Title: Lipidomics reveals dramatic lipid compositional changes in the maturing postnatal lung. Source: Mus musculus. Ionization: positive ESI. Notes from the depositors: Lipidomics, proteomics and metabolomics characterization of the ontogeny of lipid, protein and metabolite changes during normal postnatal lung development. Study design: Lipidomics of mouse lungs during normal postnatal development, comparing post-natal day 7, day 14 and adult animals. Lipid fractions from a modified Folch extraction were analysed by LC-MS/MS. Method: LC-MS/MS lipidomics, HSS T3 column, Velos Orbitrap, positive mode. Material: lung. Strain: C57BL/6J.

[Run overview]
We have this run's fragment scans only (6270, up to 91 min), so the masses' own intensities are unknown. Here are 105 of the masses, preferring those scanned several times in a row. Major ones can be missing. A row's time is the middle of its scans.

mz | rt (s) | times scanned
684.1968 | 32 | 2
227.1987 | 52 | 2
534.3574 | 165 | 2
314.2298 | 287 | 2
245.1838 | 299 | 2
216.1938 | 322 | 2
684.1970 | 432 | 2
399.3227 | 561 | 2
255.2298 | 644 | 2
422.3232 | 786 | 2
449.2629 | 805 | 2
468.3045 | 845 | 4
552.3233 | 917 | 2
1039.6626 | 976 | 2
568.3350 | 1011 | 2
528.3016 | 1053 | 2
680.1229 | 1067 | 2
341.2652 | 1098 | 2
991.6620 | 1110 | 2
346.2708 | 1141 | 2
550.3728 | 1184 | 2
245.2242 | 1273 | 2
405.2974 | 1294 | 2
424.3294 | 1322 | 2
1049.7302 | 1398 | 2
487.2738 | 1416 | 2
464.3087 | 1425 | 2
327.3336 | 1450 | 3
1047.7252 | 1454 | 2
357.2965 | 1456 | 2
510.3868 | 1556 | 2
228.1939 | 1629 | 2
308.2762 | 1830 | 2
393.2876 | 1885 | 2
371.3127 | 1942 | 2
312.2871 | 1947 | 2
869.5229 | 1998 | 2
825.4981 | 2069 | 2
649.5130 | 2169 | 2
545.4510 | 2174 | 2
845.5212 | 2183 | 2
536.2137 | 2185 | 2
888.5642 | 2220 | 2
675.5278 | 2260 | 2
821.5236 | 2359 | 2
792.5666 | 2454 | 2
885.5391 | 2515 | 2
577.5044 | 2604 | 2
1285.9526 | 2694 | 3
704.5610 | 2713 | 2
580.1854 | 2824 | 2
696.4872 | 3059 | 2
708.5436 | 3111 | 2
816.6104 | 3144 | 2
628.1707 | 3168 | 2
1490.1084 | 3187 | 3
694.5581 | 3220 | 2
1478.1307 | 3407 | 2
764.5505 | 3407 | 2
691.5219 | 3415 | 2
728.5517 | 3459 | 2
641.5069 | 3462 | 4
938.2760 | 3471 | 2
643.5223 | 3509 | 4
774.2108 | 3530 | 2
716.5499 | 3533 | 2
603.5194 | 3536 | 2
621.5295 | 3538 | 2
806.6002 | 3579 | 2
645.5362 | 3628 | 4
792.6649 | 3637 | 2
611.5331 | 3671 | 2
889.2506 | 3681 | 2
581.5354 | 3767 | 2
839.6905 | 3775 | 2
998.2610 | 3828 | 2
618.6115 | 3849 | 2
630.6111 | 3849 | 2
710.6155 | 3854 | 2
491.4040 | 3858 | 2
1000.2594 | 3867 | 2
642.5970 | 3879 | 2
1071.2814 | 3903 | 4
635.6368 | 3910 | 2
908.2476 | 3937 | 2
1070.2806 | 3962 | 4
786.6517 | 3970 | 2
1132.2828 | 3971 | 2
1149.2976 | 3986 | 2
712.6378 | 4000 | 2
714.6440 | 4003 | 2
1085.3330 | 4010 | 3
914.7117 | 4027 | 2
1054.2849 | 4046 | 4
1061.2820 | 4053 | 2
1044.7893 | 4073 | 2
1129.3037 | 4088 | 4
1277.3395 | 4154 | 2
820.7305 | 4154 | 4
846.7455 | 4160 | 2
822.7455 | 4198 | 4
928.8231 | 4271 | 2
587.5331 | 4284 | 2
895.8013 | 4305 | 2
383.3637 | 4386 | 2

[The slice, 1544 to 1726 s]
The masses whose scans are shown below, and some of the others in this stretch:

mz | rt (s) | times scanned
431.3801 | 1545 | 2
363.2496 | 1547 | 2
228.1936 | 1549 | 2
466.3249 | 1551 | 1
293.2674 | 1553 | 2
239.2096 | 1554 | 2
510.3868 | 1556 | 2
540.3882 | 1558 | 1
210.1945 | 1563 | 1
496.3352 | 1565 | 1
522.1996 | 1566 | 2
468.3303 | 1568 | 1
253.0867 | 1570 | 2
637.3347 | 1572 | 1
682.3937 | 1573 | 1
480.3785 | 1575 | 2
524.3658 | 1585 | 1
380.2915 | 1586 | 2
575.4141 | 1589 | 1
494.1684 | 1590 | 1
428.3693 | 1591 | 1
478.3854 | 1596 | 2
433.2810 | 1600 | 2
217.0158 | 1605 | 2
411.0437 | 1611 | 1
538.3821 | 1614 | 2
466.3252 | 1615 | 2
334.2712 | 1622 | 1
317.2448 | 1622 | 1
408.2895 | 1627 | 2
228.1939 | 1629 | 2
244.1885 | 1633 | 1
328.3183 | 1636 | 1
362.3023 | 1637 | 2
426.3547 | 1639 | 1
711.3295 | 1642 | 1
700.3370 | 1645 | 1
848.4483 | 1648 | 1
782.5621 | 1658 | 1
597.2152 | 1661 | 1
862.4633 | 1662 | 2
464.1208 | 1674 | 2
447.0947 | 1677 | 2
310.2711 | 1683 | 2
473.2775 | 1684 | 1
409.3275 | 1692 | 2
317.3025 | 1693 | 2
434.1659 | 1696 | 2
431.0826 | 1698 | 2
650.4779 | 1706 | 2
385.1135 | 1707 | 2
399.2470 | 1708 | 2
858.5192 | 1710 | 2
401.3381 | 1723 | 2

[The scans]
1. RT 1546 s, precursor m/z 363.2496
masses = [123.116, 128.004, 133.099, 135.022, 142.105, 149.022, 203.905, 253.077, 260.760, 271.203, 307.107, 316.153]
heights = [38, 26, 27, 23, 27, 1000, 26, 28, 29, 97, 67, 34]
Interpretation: Likely formula C22H34O4 ([M+H]+, ion C22H35O4+). Confidence 0.95.
Peaks: 271.203 C19H27O+; 149.022 C8H5O3+
Possible structures for C22H34O4 [M+H]+ (probability): Diheptyl phthalate, CCCCCCCOC(=O)c1ccccc1C(=O)OCCCCCCC (9%); 2-tetradecoxycarbonylbenzoic acid, CCCCCCCCCCCCCCOC(=O)c1ccccc1C(=O)O (5%); Diisoheptyl phthalate, CC(C)CCCCOC(=O)c1ccccc1C(=O)OCCCCC(C)C (4%); something else (82%)

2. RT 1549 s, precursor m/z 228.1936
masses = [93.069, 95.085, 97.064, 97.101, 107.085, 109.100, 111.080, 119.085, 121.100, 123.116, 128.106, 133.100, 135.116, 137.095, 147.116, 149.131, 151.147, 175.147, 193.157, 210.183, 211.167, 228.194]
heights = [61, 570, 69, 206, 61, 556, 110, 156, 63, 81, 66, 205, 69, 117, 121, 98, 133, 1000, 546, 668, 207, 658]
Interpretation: The ion is C13H26NO2+. Confidence 1.00.
Peaks: 228.194 C13H26NO2+ precursor; 211.167 C13H23O2+; 210.183 C13H24NO+; 193.157 C13H21O+; 175.147 C13H19+; 151.147 C11H19+; 149.131 C11H17+; 147.116 C11H15+; 135.116 C10H15+; 133.100 C10H13+; 128.106 C7H14NO+; 123.116 C9H15+; 121.100 C9H13+; 119.085 C9H11+; 111.080 C7H11O+; 109.100 C8H13+; 107.085 C8H11+; 97.101 C7H13+; 97.064 C6H9O+; 95.085 C7H11+; 93.069 C7H9+

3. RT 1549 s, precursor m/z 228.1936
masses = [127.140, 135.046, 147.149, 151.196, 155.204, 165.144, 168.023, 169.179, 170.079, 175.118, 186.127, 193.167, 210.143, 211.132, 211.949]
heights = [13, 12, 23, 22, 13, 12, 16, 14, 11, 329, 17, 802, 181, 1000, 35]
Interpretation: The ion is C13H26NO2+. This scan alone may not settle the call. Much of the strong signal is not assigned to this ion.

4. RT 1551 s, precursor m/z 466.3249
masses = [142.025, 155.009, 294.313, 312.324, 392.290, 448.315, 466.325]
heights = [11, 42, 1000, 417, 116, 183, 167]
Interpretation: Likely formula C23H48NO6P ([M+H]+, ion C23H49NO6P+). Confidence 0.98.
Peaks: 466.325 C23H49NO6P+ precursor; 448.315 C23H47NO5P+; 392.290 C20H43NO4P+; 312.324 C20H42NO+; 294.313 C20H40N+; 155.009 C3H8O5P+

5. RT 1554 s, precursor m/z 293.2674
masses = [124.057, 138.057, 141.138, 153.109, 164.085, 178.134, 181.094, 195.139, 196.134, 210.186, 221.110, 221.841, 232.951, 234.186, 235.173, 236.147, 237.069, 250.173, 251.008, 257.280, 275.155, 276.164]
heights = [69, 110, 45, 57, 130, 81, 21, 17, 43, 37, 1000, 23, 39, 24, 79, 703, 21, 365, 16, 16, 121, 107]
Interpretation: The ion is C17H33N4+. This scan alone may not settle the call. Much of the strong signal is not assigned to this ion.

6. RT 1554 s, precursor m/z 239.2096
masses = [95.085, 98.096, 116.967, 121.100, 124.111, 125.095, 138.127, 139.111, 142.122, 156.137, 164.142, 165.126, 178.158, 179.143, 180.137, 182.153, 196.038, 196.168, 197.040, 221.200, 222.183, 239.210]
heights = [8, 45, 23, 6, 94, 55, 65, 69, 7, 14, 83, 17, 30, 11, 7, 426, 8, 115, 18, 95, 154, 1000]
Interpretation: Likely formula C14H26N2O ([M+H]+, ion C14H27N2O+). Confidence 0.72.
Peaks: 239.210 C14H27N2O+ precursor; 222.183 C14H24NO+; 221.200 C14H25N2+; 196.168 C12H22NO+; 182.153 C11H20NO+; 178.158 C12H20N+; 165.126 C11H17O+; 164.142 C11H18N+; 139.111 C9H15O+; 138.127 C9H16N+; 125.095 C8H13O+; 124.111 C8H14N+; 98.096 C6H12N+

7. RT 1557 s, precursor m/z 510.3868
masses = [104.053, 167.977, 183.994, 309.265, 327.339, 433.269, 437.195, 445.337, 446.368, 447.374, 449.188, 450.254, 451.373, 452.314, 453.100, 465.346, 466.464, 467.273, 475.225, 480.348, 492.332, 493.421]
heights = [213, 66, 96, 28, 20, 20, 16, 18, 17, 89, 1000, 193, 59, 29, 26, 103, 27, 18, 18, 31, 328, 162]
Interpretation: Tentative composition C26H57NO6P+. Much of the strong signal is not assigned to this ion.

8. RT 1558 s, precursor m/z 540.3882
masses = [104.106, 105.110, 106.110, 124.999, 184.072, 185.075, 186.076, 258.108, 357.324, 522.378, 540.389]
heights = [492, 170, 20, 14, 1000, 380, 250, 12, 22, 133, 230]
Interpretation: Losses from the precursor: H2O to 522.378. Low-mass fragments fit 104.106 C5H14NO+. No confident formula. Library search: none.

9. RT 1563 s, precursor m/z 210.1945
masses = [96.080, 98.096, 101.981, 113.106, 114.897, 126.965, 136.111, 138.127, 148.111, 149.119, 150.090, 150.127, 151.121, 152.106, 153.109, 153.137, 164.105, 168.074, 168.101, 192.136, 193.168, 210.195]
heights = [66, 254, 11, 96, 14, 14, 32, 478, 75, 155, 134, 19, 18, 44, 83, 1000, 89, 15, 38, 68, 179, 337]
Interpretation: Likely formula C12H23N3 ([M+H]+, ion C12H24N3+). Confidence 0.85.
Peaks: 210.195 C12H24N3+ precursor; 193.168 C12H21N2+; 153.137 C9H17N2+; 149.119 C10H15N+•; 138.127 C9H16N+; 113.106 C6H13N2+; 98.096 C6H12N+; 96.080 C6H10N+

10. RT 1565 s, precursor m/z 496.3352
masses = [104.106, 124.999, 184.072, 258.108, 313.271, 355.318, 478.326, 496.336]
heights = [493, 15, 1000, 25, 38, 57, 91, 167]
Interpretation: The ion is C24H51NO7P+. Confidence 0.99.
Peaks: 496.336 C24H51NO7P+ precursor; 478.326 C24H49NO6P+; 355.318 C22H43O3+; 184.072 C5H15NO4P+; 104.106 C5H14NO+

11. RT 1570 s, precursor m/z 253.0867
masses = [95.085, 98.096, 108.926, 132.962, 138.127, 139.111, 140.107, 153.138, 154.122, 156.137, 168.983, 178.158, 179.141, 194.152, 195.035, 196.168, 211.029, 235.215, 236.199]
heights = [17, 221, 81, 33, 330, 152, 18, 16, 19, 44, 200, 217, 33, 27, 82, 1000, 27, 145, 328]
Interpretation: Low-mass fragments fit 139.111 C9H15O+. No confident formula. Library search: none.

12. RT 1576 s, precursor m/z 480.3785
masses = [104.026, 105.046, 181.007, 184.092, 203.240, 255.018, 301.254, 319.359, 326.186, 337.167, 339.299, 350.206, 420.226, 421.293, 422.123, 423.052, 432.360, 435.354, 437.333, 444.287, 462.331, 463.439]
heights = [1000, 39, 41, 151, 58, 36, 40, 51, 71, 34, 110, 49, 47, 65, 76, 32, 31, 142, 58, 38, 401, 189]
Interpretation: Likely formula C25H54NO5P ([M+H]+, ion C25H55NO5P+). This scan alone may not settle the call. Confidence 0.73.
Possible structures (probability): 2-hydroxyicosyl 2-(trimethylazaniumyl)ethyl phosphate, CCCCCCCCCCCCCCCCCCC(O)COP(=O)([O-])OCC[N+](C)(C)C as [M+H]+ (31%); CCCCCCCCCCCCCCCCOCC(CP(=O)(O)OCC[N+](C)(C)C)OC as [M+H]+ (5%); CCCCCCCCCCCCCCCCCC(CO)COP(=O)(O)OCC[N+](C)(C)C as [M+H]+ (4%); CC(C)CCCCCCCCCCCCCCC(CO)COP(=O)(O)OCC[N+](C)(C)C as [M+H]+ (3%); something else (57%)

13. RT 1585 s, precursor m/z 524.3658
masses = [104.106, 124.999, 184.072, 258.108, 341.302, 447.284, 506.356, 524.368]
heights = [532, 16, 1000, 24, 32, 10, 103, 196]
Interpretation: lysophosphatidylcholine; LPC 18:0; C26H54NO7P; [M+H]+. Branching and the place of the chain on the backbone are not determined.
Peaks: 524.368 C26H55NO7P+ precursor; 506.356 C26H53NO6P+; 184.072 C5H15NO4P+; 104.106 C5H14NO+

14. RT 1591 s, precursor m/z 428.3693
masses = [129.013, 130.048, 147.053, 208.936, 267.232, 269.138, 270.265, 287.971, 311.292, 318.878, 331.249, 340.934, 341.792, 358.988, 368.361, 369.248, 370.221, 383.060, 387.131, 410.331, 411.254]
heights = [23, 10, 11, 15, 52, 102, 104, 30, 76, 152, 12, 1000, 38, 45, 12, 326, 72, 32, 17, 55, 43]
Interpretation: Tentative composition C25H50NO4+. Much of the strong signal is not assigned to this ion.

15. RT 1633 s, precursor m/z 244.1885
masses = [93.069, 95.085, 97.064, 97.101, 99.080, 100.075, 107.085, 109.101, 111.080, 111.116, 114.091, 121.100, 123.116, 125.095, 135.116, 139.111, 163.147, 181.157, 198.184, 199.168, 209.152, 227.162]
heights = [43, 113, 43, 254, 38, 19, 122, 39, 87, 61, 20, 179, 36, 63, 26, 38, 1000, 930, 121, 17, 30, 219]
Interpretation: The ion is C13H26NO3+. Confidence 1.00.
Peaks: 227.162 C13H23O3+; 198.184 C12H24NO+; 181.157 C12H21O+; 163.147 C12H19+; 125.095 C8H13O+; 121.100 C9H13+; 111.116 C8H15+; 111.080 C7H11O+; 107.085 C8H11+; 97.101 C7H13+; 97.064 C6H9O+; 95.085 C7H11+; 93.069 C7H9+

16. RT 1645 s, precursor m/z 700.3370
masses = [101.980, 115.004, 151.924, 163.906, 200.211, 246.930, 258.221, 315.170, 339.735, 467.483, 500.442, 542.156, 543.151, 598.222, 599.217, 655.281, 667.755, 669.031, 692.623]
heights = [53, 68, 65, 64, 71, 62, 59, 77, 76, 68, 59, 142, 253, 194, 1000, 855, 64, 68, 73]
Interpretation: Losses from the precursor: C2H7N to 655.281. No confident formula. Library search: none.

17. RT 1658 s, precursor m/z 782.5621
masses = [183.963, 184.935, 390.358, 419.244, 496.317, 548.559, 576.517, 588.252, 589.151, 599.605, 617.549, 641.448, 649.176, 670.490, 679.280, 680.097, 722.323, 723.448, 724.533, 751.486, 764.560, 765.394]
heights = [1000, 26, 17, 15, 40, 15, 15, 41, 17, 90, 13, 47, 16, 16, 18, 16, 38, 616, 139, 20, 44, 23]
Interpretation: Tentative composition C44H81NO8P+. Confidence 0.84. Likely class: Glycerophospholipids.
Peaks: 724.533 C42H77O7P+•; 641.448 C36H66O7P+; 183.963 C2H3NO7P+

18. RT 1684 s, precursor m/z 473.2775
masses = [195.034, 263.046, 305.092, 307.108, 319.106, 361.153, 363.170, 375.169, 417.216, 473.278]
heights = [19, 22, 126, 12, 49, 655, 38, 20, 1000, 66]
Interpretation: Likely formula C28H41O4P ([M+H]+, ion C28H42O4P+). Confidence 0.92.
Peaks: 473.278 C28H42O4P+ precursor; 417.216 C24H34O4P+; 361.153 C20H26O4P+; 319.106 C17H20O4P+; 305.092 C16H18O4P+
Possible structures for C28H41O4P [M+H]+ (probability): CC(C)(C)c1cc2c(c(C(C)(C)C)c1)OP(=O)(O)Oc1c-2cc(C(C)(C)C)cc1C(C)(C)C (49%); CCCc1cc2c(c(C(C)(C)C)c1)OP(=O)(O)Oc1c(cc(CCC)cc1C(C)(C)C)CC2 (3%); something else (48%)

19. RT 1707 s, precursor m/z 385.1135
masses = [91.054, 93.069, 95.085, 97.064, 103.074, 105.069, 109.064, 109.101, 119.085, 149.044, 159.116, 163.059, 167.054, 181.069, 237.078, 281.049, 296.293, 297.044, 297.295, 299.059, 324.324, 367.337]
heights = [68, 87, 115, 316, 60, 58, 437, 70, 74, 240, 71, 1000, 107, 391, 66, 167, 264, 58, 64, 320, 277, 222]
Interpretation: Low-mass fragments fit 163.059 C6H11O5+, 159.116 C12H15+, 149.044 C5H9O5+, 119.085 C9H11+, 109.101 C8H13+, 109.064 C7H9O+, 105.069 C8H9+, 103.074 C5H11O2+, 97.064 C6H9O+, 95.085 C7H11+, 93.069 C7H9+, 91.054 C7H7+. No confident formula. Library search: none.

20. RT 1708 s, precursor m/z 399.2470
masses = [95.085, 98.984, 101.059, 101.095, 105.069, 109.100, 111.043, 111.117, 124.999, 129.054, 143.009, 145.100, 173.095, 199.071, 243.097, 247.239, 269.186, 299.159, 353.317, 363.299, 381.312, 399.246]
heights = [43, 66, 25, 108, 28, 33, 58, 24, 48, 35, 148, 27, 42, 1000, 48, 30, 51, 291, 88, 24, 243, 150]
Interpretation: [M+H]+ of C18H39O7P; probably Tri(butoxyethyl)phosphate, CCCCOCCOP(=O)(OCCOCCCC)OCCOCCCC or a near isomer. Confidence 0.87.
Peaks: 399.246 C18H40O7P+ precursor; 299.159 C12H28O6P+; 269.186 C12H30O4P+; 243.097 C8H20O6P+; 199.071 C6H16O5P+; 173.095 C12H13O+; 143.009 C2H8O5P+; 124.999 C2H6O4P+; 111.043 C6H7O2+; 101.095 C6H13O+; 98.984 H4O4P+; 95.085 C7H11+
Possible structures for C18H39O7P [M+H]+ (probability): Tri(butoxyethyl)phosphate, CCCCOCCOP(=O)(OCCOCCCC)OCCOCCCC (44%); something else (56%)

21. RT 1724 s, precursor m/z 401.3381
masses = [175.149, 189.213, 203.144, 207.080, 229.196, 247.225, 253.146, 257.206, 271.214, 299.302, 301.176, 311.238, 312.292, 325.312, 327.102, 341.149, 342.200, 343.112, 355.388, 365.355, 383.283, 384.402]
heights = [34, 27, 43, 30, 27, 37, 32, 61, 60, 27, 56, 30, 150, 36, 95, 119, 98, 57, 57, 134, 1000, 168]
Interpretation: The ion is C27H45O2+. This scan alone may not settle the call. Much of the strong signal is not assigned to this ion.

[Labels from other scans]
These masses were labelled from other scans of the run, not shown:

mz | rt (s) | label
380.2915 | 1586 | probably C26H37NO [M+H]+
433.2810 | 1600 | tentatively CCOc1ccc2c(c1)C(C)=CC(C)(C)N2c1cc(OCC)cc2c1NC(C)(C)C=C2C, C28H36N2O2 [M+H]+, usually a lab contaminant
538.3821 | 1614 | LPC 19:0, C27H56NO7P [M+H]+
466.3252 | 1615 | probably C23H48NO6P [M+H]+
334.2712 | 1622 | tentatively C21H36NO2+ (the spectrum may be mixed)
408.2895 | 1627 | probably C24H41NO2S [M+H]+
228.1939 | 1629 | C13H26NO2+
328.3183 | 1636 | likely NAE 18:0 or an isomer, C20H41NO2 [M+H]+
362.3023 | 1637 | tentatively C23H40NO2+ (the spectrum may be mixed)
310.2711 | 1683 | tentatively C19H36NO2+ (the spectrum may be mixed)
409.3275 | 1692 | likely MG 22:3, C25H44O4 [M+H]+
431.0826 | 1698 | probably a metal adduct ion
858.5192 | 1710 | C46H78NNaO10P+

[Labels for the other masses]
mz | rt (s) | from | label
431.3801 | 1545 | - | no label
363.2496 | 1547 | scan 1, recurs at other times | probably C22H34O4 [M+H]+ (perhaps background, or a peak's tail)
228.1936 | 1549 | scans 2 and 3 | C13H26NO2+
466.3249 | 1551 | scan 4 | probably C23H48NO6P [M+H]+
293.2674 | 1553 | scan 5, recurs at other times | probably C17H33N4+ (the spectrum may be mixed) (perhaps background, or a peak's tail)
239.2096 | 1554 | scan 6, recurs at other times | probably C14H26N2O [M+H]+ (perhaps background, or a peak's tail)
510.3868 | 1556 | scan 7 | tentatively C26H57NO6P+ (the spectrum may be mixed)
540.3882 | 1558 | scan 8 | no label
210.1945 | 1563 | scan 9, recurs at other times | probably C12H23N3 [M+H]+ (perhaps background, or a peak's tail)
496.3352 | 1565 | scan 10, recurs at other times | C24H51NO7P+ (perhaps background, or a peak's tail)
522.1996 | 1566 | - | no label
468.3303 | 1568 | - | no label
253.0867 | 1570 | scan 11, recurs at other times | no label (perhaps background, or a peak's tail)
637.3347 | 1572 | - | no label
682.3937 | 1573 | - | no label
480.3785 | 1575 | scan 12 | probably C25H54NO5P [M+H]+
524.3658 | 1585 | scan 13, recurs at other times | LPC 18:0, C26H54NO7P [M+H]+ (perhaps background, or a peak's tail)
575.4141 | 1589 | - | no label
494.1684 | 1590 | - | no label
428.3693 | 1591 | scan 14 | tentatively C25H50NO4+ (the spectrum may be mixed)
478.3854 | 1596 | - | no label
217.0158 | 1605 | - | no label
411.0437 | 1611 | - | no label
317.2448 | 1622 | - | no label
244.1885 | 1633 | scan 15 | C13H26NO3+
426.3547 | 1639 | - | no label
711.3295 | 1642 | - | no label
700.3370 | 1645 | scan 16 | no label
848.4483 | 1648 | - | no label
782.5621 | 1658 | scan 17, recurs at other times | tentatively C44H81NO8P+ (perhaps background, or a peak's tail)
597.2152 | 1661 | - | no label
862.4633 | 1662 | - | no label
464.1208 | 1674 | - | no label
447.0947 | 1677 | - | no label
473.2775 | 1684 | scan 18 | probably C28H41O4P [M+H]+
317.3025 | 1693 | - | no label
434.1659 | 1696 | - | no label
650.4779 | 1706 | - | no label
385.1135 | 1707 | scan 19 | no label
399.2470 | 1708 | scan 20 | likely Tri(butoxyethyl)phosphate or an isomer, C18H39O7P [M+H]+, usually a lab contaminant
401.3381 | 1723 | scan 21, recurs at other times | probably C27H45O2+ (the spectrum may be mixed) (perhaps background, or a peak's tail)